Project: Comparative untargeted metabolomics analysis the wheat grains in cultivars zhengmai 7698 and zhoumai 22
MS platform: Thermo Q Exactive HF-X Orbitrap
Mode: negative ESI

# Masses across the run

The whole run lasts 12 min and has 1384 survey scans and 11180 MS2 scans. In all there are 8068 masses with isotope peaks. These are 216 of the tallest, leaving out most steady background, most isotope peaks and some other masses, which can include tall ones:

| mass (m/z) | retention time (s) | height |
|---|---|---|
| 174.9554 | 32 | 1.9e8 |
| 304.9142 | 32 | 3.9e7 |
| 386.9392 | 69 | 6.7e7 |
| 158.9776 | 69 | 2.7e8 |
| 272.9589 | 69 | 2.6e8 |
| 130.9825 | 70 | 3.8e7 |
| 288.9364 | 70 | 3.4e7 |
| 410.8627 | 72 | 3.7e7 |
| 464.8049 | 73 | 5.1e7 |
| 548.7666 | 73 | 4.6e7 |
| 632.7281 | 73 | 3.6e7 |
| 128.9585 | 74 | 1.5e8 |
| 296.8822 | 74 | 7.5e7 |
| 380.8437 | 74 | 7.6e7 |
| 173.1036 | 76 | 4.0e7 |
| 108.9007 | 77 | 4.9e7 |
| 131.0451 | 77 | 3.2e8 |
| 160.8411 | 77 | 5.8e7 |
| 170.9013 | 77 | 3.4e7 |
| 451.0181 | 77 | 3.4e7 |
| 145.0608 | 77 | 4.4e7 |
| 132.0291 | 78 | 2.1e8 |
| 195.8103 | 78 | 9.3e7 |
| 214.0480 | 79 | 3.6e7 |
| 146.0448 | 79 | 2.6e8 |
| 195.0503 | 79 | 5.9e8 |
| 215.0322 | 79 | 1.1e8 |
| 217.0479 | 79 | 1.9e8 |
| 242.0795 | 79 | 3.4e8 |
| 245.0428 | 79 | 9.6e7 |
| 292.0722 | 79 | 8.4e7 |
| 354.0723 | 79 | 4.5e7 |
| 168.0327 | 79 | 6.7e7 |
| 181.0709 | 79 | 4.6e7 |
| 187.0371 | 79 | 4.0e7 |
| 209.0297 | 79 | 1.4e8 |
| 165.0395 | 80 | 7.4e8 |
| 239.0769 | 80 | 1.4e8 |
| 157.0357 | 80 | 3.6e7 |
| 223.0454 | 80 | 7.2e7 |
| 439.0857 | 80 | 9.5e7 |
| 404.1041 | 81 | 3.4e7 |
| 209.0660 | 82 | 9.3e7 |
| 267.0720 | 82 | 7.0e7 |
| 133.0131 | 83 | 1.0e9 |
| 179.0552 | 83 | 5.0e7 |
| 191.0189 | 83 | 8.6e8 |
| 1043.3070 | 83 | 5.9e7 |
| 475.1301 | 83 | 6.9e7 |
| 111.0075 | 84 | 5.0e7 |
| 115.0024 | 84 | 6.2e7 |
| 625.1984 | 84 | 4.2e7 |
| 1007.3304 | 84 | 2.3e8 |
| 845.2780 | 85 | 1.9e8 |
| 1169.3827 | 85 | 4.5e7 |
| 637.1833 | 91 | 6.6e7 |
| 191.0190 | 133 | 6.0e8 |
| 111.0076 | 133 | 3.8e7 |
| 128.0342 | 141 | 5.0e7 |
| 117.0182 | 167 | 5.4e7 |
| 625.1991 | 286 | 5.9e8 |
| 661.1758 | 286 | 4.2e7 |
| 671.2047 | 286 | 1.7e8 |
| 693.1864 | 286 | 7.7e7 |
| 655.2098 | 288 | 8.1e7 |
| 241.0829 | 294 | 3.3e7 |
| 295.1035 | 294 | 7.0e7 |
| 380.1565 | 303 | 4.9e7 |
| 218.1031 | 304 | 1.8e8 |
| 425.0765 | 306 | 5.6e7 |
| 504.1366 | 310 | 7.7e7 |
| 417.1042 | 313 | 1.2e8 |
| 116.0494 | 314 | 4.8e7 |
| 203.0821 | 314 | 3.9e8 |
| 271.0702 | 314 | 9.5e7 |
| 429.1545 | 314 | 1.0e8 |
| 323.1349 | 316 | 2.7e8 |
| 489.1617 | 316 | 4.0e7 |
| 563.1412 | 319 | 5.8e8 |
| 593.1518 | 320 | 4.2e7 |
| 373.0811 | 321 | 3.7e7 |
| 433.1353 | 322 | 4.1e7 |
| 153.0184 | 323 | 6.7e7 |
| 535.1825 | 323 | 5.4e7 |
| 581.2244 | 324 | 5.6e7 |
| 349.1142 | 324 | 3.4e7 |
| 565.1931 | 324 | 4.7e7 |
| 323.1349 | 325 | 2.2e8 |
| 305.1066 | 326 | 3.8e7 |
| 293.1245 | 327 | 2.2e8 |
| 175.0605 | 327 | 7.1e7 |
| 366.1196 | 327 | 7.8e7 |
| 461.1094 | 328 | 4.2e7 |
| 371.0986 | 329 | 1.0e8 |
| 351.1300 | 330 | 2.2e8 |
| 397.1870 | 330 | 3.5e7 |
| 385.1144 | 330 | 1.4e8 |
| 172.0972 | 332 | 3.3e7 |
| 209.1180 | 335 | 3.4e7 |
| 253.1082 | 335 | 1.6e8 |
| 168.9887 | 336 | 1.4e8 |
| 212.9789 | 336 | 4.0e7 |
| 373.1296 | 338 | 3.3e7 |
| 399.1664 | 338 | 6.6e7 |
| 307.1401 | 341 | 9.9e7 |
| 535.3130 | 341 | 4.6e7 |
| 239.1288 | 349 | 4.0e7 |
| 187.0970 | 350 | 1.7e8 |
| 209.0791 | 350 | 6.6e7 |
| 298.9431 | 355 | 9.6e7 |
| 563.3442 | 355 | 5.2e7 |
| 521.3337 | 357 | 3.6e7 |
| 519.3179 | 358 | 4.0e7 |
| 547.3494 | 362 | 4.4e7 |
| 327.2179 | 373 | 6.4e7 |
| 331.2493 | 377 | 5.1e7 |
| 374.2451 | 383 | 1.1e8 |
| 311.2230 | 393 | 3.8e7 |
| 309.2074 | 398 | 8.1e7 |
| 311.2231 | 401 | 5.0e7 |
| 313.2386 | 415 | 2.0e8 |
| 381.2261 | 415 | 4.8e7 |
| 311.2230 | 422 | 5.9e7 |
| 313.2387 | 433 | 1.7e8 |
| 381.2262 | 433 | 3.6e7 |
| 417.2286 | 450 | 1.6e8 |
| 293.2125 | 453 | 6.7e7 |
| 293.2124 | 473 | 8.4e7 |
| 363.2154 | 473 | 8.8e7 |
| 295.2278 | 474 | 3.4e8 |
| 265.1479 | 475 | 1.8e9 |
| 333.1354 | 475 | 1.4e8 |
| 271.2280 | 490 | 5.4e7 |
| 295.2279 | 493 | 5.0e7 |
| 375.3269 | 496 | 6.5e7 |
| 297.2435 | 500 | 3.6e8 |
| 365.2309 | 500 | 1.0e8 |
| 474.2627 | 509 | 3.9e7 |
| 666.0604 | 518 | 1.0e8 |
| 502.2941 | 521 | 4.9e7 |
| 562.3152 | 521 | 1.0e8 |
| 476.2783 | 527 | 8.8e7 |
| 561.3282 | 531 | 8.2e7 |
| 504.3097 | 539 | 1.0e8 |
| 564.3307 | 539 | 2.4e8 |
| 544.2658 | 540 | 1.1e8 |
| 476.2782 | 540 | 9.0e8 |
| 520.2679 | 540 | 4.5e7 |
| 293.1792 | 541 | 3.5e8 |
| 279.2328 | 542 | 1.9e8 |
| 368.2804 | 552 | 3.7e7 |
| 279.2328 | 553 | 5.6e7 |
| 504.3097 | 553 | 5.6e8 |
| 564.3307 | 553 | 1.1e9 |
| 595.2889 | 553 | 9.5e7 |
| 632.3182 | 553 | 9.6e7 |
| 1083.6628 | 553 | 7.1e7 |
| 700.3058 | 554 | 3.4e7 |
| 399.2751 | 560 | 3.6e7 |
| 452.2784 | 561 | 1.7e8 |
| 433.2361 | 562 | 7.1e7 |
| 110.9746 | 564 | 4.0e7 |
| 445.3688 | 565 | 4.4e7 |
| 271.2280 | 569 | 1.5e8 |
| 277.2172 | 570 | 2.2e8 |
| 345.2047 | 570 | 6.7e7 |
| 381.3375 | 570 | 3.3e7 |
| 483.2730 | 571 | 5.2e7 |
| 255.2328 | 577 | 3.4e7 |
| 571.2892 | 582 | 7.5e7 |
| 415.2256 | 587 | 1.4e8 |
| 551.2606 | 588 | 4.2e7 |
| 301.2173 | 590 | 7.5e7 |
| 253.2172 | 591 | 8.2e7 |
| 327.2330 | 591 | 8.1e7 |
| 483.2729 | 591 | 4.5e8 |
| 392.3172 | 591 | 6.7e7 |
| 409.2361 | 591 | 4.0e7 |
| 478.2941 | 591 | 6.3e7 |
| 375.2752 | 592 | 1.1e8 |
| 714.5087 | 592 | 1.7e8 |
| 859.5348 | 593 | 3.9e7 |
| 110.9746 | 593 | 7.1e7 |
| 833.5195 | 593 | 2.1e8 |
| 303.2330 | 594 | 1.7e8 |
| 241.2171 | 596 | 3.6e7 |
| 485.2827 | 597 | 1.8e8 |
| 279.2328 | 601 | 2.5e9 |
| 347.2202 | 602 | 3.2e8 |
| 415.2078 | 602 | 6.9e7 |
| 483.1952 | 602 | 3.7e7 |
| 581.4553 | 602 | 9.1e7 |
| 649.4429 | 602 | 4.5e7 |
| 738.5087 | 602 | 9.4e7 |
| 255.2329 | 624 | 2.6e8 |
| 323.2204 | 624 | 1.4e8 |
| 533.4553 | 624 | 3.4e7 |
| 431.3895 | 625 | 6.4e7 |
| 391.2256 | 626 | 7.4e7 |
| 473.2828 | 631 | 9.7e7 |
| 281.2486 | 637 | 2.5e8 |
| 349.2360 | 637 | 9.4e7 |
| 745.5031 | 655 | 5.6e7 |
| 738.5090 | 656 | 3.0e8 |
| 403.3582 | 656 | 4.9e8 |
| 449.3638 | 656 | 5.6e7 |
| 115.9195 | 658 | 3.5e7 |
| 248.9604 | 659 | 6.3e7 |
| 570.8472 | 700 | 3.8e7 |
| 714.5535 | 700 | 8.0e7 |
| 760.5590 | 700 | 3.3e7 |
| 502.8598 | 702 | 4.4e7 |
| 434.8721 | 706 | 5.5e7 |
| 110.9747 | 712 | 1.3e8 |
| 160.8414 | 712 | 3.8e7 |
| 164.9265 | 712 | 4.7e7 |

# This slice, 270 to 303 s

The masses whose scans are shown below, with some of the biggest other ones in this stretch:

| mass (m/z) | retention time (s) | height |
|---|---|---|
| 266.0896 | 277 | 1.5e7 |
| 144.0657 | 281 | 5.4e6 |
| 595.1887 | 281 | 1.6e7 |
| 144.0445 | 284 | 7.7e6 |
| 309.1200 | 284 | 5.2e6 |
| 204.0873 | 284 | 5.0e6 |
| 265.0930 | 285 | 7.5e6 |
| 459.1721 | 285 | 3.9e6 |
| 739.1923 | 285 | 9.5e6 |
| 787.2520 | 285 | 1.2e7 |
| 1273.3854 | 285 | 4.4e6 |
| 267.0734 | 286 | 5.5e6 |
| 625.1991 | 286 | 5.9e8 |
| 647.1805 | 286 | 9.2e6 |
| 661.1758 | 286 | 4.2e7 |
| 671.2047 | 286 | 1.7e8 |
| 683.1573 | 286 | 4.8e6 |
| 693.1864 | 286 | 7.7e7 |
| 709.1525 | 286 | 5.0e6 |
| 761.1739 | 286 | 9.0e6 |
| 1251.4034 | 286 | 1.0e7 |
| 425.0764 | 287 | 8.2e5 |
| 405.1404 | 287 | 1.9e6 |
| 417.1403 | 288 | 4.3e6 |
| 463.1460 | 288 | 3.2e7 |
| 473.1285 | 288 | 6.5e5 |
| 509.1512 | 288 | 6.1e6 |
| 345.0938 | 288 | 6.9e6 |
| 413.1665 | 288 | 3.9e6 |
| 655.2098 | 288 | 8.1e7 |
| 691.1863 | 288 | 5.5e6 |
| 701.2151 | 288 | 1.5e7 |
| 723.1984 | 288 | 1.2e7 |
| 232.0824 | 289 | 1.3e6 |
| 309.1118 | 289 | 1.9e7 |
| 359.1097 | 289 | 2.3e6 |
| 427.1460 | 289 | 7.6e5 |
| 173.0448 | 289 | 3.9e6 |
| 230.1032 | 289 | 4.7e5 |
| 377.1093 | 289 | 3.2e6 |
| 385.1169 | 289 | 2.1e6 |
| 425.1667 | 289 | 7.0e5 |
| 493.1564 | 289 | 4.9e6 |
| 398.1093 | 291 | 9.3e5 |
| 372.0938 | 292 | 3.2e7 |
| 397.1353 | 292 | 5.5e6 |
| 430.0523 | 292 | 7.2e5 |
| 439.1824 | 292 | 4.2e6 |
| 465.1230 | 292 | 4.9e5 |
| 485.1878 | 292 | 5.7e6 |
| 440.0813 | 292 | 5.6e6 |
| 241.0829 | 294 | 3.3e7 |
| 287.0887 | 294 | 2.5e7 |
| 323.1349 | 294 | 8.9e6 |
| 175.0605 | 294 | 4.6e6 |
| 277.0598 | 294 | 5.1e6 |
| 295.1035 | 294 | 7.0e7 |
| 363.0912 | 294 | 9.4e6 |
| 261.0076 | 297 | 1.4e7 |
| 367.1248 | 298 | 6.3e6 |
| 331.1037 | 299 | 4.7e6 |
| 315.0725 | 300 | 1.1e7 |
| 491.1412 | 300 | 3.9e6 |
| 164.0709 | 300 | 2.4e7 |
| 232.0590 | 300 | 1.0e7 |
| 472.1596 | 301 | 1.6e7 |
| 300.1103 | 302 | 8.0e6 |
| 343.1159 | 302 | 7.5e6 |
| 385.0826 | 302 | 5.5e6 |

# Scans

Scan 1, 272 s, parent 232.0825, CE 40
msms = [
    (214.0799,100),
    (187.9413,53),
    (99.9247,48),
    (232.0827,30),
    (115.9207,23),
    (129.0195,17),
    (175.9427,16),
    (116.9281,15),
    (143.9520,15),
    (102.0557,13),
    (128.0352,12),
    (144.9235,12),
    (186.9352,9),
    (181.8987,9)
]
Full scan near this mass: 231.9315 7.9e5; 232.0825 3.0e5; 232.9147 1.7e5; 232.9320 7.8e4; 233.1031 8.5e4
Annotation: Likely inorganic or metal-containing ion. The spectrum may be mixed.

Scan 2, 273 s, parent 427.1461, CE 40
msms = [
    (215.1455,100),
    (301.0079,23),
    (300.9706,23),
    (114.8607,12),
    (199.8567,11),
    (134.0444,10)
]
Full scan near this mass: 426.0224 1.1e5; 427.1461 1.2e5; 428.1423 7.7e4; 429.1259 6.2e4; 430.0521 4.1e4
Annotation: Tentative composition C16H27O13-. A better scan would help confirm this.

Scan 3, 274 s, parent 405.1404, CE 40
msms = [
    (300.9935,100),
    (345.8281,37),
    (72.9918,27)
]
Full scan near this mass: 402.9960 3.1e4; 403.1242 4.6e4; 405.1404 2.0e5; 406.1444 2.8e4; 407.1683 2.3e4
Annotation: Tentative composition C17H25O11-. Much of the strong signal is not assigned to this ion.

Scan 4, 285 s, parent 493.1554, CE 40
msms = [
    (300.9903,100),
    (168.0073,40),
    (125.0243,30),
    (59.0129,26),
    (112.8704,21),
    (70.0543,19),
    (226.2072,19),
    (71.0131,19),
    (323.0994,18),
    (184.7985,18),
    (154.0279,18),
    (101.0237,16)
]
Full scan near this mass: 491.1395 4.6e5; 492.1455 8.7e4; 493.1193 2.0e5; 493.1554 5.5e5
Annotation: Tentative composition C20H29O14-. A better scan would help confirm this.

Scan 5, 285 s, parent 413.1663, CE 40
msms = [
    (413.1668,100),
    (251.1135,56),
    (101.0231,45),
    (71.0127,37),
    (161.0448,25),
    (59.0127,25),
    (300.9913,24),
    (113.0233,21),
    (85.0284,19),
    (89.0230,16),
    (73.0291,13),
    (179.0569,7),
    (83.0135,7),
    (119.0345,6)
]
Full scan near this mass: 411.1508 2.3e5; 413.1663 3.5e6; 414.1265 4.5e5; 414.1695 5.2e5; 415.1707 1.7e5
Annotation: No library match. No confident formula.

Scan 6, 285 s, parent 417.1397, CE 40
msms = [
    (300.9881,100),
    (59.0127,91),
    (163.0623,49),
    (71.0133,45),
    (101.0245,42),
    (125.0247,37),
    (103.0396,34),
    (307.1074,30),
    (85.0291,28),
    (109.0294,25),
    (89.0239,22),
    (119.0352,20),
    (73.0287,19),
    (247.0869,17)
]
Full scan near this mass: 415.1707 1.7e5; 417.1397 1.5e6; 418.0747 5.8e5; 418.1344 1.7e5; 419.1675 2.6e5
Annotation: Tentative composition C18H25O11-. A better scan would help confirm this.
Chance of each structure for C18H26O11 [M-H]-:
- 27% CC1OC(OCC2OC(Oc3ccc(O)cc3)C(O)C(O)C2O)C(O)C(O)C1O
- 9% COc1ccccc1OC1OC(COC2OC(CO)C(O)C2O)C(O)C(O)C1O
- 3% COc1ccc(OC2OC(COC3OCC(O)C(O)C3O)C(O)C(O)C2O)cc1
- 61% not listed
Peaks:
- 59.0127: C2H3O2-
- 71.0133: C3H3O2-
- 73.0287: C3H5O2-
- 85.0291: C4H5O2-
- 89.0239: C3H5O3-
- 101.0245: C4H5O3-
- 103.0396: C4H7O3-
- 109.0294: C6H5O2-

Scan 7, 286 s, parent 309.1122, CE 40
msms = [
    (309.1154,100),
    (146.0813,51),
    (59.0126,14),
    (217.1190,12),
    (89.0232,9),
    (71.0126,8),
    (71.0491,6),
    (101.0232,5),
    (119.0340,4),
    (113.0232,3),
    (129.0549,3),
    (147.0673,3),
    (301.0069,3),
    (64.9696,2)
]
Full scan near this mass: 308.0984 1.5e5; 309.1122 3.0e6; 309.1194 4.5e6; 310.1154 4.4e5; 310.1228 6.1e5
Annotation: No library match. No confident formula. The spectrum may be mixed.

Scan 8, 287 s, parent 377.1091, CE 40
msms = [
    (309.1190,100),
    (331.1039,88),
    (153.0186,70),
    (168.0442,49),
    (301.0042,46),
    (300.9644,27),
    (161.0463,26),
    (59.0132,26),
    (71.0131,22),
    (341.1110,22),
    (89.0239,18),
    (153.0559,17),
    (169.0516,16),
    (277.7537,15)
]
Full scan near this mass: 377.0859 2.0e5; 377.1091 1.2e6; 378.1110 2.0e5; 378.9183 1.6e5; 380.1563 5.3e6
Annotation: The ion is C15H21O11-. This ion alone may not settle the call.

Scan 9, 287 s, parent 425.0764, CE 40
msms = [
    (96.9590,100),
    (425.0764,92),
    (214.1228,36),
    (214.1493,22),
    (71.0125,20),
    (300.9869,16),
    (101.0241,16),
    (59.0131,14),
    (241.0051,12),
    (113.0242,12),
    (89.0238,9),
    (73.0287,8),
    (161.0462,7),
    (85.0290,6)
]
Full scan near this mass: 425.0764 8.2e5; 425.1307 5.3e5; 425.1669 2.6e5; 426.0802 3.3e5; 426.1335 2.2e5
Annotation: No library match. No confident formula.

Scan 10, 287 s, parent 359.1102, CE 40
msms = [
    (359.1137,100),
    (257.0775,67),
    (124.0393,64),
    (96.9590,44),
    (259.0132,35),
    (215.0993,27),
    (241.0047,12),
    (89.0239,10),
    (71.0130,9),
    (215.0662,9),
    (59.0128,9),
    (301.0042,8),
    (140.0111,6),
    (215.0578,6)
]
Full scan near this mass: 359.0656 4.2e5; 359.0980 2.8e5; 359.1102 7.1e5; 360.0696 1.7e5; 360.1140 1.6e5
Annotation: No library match. No confident formula.

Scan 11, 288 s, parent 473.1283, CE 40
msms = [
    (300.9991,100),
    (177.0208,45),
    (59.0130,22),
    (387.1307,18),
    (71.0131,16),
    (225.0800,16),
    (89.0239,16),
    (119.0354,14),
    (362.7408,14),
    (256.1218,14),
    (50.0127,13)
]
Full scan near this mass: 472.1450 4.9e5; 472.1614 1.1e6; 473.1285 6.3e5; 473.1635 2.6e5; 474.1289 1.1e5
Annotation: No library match. No confident formula.

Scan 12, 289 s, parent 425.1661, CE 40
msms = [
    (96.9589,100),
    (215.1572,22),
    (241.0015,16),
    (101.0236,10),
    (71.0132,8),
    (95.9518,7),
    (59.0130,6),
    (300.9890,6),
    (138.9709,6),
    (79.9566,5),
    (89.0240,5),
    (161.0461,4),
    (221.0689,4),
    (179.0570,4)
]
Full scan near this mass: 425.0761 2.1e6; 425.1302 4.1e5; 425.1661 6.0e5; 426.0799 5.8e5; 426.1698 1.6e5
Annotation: Tentative composition C17H29O12-. This ion alone may not settle the call. Much of the strong signal is not assigned to this ion. The spectrum may be mixed.

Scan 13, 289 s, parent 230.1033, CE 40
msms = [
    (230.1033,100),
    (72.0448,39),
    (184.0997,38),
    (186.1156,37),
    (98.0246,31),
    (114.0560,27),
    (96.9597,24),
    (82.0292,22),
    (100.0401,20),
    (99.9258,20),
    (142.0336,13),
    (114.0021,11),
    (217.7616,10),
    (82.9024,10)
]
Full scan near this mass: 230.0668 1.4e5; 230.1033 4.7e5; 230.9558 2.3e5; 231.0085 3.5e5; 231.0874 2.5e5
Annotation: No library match. No confident formula.

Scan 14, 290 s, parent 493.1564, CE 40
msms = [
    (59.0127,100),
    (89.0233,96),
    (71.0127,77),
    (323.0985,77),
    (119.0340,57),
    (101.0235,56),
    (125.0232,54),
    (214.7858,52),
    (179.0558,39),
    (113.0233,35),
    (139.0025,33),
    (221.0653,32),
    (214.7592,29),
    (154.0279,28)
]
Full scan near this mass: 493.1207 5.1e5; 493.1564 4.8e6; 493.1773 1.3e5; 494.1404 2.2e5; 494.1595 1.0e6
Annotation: C20H29O14-; most likely C20H30O14 as [M-H]-. No structure assigned.
Peaks:
- 59.0127: C2H3O2-
- 71.0127: C3H3O2-
- 89.0233: C3H5O3-
- 101.0235: C4H5O3-
- 113.0233: C5H5O3-
- 119.0340: C4H7O4-
- 125.0232: C6H5O3-
- 179.0558: C6H11O6-
- 221.0653: C8H13O7-

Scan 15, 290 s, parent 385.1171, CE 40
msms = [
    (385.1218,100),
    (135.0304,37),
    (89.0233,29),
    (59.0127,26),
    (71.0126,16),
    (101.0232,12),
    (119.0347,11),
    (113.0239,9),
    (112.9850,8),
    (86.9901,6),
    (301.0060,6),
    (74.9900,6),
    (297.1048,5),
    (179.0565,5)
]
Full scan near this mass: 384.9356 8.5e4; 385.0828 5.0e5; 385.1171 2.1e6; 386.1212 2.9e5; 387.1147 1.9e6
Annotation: Tentative composition C14H23O12-. The selected precursor is its M+2 isotope peak.

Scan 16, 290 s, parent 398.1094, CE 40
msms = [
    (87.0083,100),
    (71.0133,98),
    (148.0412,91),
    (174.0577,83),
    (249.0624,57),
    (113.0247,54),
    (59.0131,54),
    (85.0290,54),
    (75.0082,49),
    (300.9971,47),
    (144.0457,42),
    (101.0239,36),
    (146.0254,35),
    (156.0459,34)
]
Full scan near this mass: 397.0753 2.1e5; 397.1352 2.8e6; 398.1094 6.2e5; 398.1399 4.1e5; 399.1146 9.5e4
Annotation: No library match. No confident formula.

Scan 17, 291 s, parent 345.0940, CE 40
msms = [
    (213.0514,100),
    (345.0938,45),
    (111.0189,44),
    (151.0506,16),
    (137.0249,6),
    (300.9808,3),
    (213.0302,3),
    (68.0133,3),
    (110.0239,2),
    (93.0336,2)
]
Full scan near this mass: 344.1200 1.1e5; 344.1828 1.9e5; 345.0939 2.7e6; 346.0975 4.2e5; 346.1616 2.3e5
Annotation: C13H17N2O9-; most likely C13H18N2O9 as [M-H]-. No structure assigned.

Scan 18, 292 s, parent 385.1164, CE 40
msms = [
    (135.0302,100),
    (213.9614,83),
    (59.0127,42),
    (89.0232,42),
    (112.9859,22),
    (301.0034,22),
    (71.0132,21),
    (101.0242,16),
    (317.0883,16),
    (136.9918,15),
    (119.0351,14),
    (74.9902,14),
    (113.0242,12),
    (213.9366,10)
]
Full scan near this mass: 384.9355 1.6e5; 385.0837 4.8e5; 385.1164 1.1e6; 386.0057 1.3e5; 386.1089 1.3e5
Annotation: Tentative composition C14H23O12-. The selected precursor is its M+2 isotope peak.

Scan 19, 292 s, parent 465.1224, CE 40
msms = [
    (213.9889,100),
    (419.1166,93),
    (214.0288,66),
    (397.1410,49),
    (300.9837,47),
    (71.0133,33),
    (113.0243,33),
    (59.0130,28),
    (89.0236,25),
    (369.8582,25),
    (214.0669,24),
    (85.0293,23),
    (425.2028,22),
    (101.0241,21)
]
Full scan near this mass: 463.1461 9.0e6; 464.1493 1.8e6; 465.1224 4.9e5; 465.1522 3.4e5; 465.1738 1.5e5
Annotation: Tentative composition C16H26NaO14-. This ion alone may not settle the call. The spectrum may be mixed.

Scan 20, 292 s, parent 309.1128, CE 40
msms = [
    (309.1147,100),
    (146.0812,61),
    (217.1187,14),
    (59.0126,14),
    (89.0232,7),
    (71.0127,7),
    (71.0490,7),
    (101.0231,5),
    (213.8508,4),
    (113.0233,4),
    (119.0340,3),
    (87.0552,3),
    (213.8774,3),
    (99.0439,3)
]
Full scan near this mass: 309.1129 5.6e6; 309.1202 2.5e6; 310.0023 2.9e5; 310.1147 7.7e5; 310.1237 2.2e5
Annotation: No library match. No confident formula.

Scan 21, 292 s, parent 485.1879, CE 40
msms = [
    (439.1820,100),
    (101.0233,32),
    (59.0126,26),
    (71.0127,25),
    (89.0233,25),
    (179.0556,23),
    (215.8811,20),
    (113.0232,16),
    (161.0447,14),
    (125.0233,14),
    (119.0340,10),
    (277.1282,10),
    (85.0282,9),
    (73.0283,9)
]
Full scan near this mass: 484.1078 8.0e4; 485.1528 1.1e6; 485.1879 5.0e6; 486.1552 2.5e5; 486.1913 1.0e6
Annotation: The ion is C19H33O14-.
Peaks:
- 59.0126: C2H3O2-
- 71.0127: C3H3O2-
- 73.0283: C3H5O2-
- 85.0282: C4H5O2-
- 89.0233: C3H5O3-
- 101.0233: C4H5O3-
- 113.0232: C5H5O3-
- 119.0340: C4H7O4-
- 125.0233: C6H5O3-
- 161.0447: C6H9O5-
- 179.0556: C6H11O6-
- 277.1282: C12H21O7-

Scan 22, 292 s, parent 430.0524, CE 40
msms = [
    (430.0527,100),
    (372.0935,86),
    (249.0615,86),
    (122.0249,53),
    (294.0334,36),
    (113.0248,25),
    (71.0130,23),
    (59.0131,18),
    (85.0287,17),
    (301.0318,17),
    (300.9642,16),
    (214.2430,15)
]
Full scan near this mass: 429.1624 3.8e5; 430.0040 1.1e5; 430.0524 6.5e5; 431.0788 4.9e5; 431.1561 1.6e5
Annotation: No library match. No confident formula.

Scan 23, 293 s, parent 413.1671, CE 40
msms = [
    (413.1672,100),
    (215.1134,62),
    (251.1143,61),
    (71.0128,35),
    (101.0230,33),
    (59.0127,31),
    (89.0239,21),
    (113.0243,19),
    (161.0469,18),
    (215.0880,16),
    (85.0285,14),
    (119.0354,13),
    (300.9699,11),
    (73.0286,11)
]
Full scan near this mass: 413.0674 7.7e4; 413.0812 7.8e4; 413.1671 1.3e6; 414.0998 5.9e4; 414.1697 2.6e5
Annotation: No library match. No confident formula.

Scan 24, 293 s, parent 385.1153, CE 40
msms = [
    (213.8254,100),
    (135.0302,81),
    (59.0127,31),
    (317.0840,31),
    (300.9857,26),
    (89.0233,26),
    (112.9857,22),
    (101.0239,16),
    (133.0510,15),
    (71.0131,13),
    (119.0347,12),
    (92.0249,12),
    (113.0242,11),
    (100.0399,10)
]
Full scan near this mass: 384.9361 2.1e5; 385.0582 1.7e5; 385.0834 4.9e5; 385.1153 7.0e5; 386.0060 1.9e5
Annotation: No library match. No confident formula. The spectrum may be mixed.

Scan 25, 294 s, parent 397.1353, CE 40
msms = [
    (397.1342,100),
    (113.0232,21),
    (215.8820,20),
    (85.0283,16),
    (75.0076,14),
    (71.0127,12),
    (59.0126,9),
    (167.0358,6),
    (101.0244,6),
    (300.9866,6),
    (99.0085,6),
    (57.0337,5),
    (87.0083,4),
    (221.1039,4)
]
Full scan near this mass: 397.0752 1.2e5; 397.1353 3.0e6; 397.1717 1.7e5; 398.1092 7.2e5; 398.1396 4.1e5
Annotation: The ion is C15H25O12-. Class: Organooxygen compounds.
Peaks:
- 57.0337: C3H5O-
- 59.0126: C2H3O2-
- 71.0127: C3H3O2-
- 75.0076: C2H3O3-
- 85.0283: C4H5O2-
- 87.0083: C3H3O3-
- 99.0085: C4H3O3-
- 101.0244: C4H5O3-
- 113.0232: C5H5O3-
- 397.1342: C15H25O12- precursor

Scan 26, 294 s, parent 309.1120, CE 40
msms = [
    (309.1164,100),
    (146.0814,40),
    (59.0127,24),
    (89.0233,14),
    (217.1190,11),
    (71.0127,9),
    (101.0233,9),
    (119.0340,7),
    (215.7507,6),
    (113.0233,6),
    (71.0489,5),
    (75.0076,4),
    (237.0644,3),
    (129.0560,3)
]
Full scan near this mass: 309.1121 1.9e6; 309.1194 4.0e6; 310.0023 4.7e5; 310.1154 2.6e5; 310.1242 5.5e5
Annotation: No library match. No confident formula. The spectrum may be mixed.

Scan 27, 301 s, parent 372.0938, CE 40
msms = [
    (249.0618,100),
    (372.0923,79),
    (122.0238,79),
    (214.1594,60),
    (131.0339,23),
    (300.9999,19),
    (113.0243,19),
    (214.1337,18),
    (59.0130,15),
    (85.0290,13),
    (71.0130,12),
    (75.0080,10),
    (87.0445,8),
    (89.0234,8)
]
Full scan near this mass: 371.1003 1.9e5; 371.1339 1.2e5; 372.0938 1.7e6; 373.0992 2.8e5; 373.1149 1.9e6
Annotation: The ion is C15H18NO10-.
Peaks:
- 59.0130: C2H3O2-
- 71.0130: C3H3O2-
- 75.0080: C2H3O3-
- 85.0290: C4H5O2-
- 87.0445: C4H7O2-
- 89.0234: C3H5O3-
- 113.0243: C5H5O3-
- 122.0238: C6H4NO2-
- 131.0339: C5H7O4-
- 249.0618: C12H11NO5-•
- 372.0923: C15H18NO10- precursor

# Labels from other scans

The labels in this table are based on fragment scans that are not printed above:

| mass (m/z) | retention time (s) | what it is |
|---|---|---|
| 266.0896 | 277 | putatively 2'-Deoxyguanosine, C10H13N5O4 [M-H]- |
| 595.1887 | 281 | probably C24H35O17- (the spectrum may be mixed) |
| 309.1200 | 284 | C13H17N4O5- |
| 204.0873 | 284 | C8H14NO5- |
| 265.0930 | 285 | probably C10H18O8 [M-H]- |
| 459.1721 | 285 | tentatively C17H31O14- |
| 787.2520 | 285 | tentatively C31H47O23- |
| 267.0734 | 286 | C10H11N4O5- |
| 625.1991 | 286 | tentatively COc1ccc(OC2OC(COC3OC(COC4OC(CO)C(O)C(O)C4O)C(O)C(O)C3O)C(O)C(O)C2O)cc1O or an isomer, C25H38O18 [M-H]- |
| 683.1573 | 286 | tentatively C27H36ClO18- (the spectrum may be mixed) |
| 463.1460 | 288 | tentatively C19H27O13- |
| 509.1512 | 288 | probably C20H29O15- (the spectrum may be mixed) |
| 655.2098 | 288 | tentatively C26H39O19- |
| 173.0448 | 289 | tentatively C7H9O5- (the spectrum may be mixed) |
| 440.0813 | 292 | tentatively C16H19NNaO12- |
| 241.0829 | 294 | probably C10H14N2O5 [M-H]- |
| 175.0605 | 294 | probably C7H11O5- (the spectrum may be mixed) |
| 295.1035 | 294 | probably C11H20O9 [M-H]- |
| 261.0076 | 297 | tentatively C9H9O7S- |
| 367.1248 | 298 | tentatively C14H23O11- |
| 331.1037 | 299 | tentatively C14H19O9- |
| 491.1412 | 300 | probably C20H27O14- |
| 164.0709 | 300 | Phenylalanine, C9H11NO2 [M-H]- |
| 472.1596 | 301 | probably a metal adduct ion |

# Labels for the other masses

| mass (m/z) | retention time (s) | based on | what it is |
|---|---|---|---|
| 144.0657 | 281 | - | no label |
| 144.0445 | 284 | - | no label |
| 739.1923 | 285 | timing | probably [M+CF3COO]- of the molecule that gives 625.1991 (C25H38O18) |
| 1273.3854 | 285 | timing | probably [2M+Na-2H]- of the molecule that gives 625.1991 (C25H38O18) |
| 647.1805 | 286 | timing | probably [M+Na-2H]- of the molecule that gives 625.1991 (C25H38O18) |
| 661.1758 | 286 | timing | probably [M+Cl]- of the molecule that gives 625.1991 (C25H38O18) |
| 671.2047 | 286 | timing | probably [M+HCOO]- of the molecule that gives 625.1991 (C25H38O18) |
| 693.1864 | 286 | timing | probably [M-H+HCOONa]- of the molecule that gives 625.1991 (C25H38O18) |
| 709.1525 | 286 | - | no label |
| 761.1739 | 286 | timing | probably [M+CF3COO]- of the molecule that gives 683.1573 (tentatively C27H36O18) |
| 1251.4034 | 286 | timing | probably [2M-H]- of the molecule that gives 625.1991 (C25H38O18) |
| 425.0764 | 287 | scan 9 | no label |
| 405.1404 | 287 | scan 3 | tentatively C17H25O11- (the spectrum may be mixed) |
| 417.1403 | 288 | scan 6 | tentatively C18H25O11- |
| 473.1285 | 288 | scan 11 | no label |
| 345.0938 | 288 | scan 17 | probably C13H18N2O9 [M-H]- |
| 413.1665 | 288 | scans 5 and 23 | no label |
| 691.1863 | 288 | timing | probably [M+Cl]- of the molecule that gives 655.2098 (tentatively C26H40O19) |
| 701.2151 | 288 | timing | probably [M+HCOO]- of the molecule that gives 655.2098 (tentatively C26H40O19) |
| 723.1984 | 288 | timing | probably [M-H+HCOONa]- of the molecule that gives 655.2098 (tentatively C26H40O19) |
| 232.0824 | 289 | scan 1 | probably an inorganic or metal-containing ion |
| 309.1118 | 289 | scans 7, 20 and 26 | no label |
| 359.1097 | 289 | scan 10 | no label |
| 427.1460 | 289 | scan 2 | tentatively C16H27O13- |
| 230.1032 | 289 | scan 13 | no label |
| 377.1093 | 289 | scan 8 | probably C15H21O11- |
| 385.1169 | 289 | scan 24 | no label |
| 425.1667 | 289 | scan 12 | tentatively C17H29O12- (the spectrum may be mixed) |
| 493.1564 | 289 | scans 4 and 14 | probably C20H30O14 [M-H]- |
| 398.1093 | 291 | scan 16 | no label |
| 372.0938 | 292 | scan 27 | C15H18NO10- |
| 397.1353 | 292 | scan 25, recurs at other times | C15H25O12- (perhaps background, or a peak's tail) |
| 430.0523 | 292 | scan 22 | no label |
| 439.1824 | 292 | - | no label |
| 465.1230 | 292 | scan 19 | tentatively C16H26NaO14- (the spectrum may be mixed) |
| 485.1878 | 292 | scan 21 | C19H33O14- |
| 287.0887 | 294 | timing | probably [M+HCOO]- of the molecule that gives 241.0829 (C10H14N2O5) |
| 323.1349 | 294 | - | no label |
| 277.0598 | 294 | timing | probably [M+Cl]- of the molecule that gives 241.0829 (C10H14N2O5) |
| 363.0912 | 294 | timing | probably [M-H+HCOONa]- of the molecule that gives 295.1035 (C11H20O9) |
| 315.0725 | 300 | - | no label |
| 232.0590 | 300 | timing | probably [M-H+HCOONa]- of the molecule that gives 164.0709 (Phenylalanine) |
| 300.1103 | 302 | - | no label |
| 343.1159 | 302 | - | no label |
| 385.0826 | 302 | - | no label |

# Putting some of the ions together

- At 286 s, 8 masses probably come from one molecule, tentatively COc1ccc(OC2OC(COC3OC(COC4OC(CO)C(O)C(O)C4O)C(O)C(O)C3O)C(O)C(O)C2O)cc1O or an isomer (C25H38O18): 625.1991 [M-H]-, 671.2047 [M+HCOO]-, 661.1758 [M+Cl]-, 647.1805 [M+Na-2H]-, 693.1864 [M-H+HCOONa]-, 739.1923 [M+CF3COO]-, 1251.4034 [2M-H]- and 1273.3854 [2M+Na-2H]-.
- At 286 s, 2 masses probably come from one molecule, C27H36O18: 683.1573 [M+Cl]- and 761.1739 [M+CF3COO]-.
- At 288 s, 4 masses probably come from one molecule, C26H40O19: 655.2098 [M-H]-, 701.2151 [M+HCOO]-, 691.1863 [M+Cl]- and 723.1984 [M-H+HCOONa]-.
- At 294 s, 3 masses probably come from one molecule, C10H14N2O5: 241.0829 [M-H]-, 287.0887 [M+HCOO]- and 277.0598 [M+Cl]-.
- At 294 s, 2 masses probably come from one molecule, C11H20O9: 295.1035 [M-H]- and 363.0912 [M-H+HCOONa]-.
- At 300 s, 2 masses probably come from one molecule, Phenylalanine (C9H11NO2): 164.0709 [M-H]- and 232.0590 [M-H+HCOONa]-.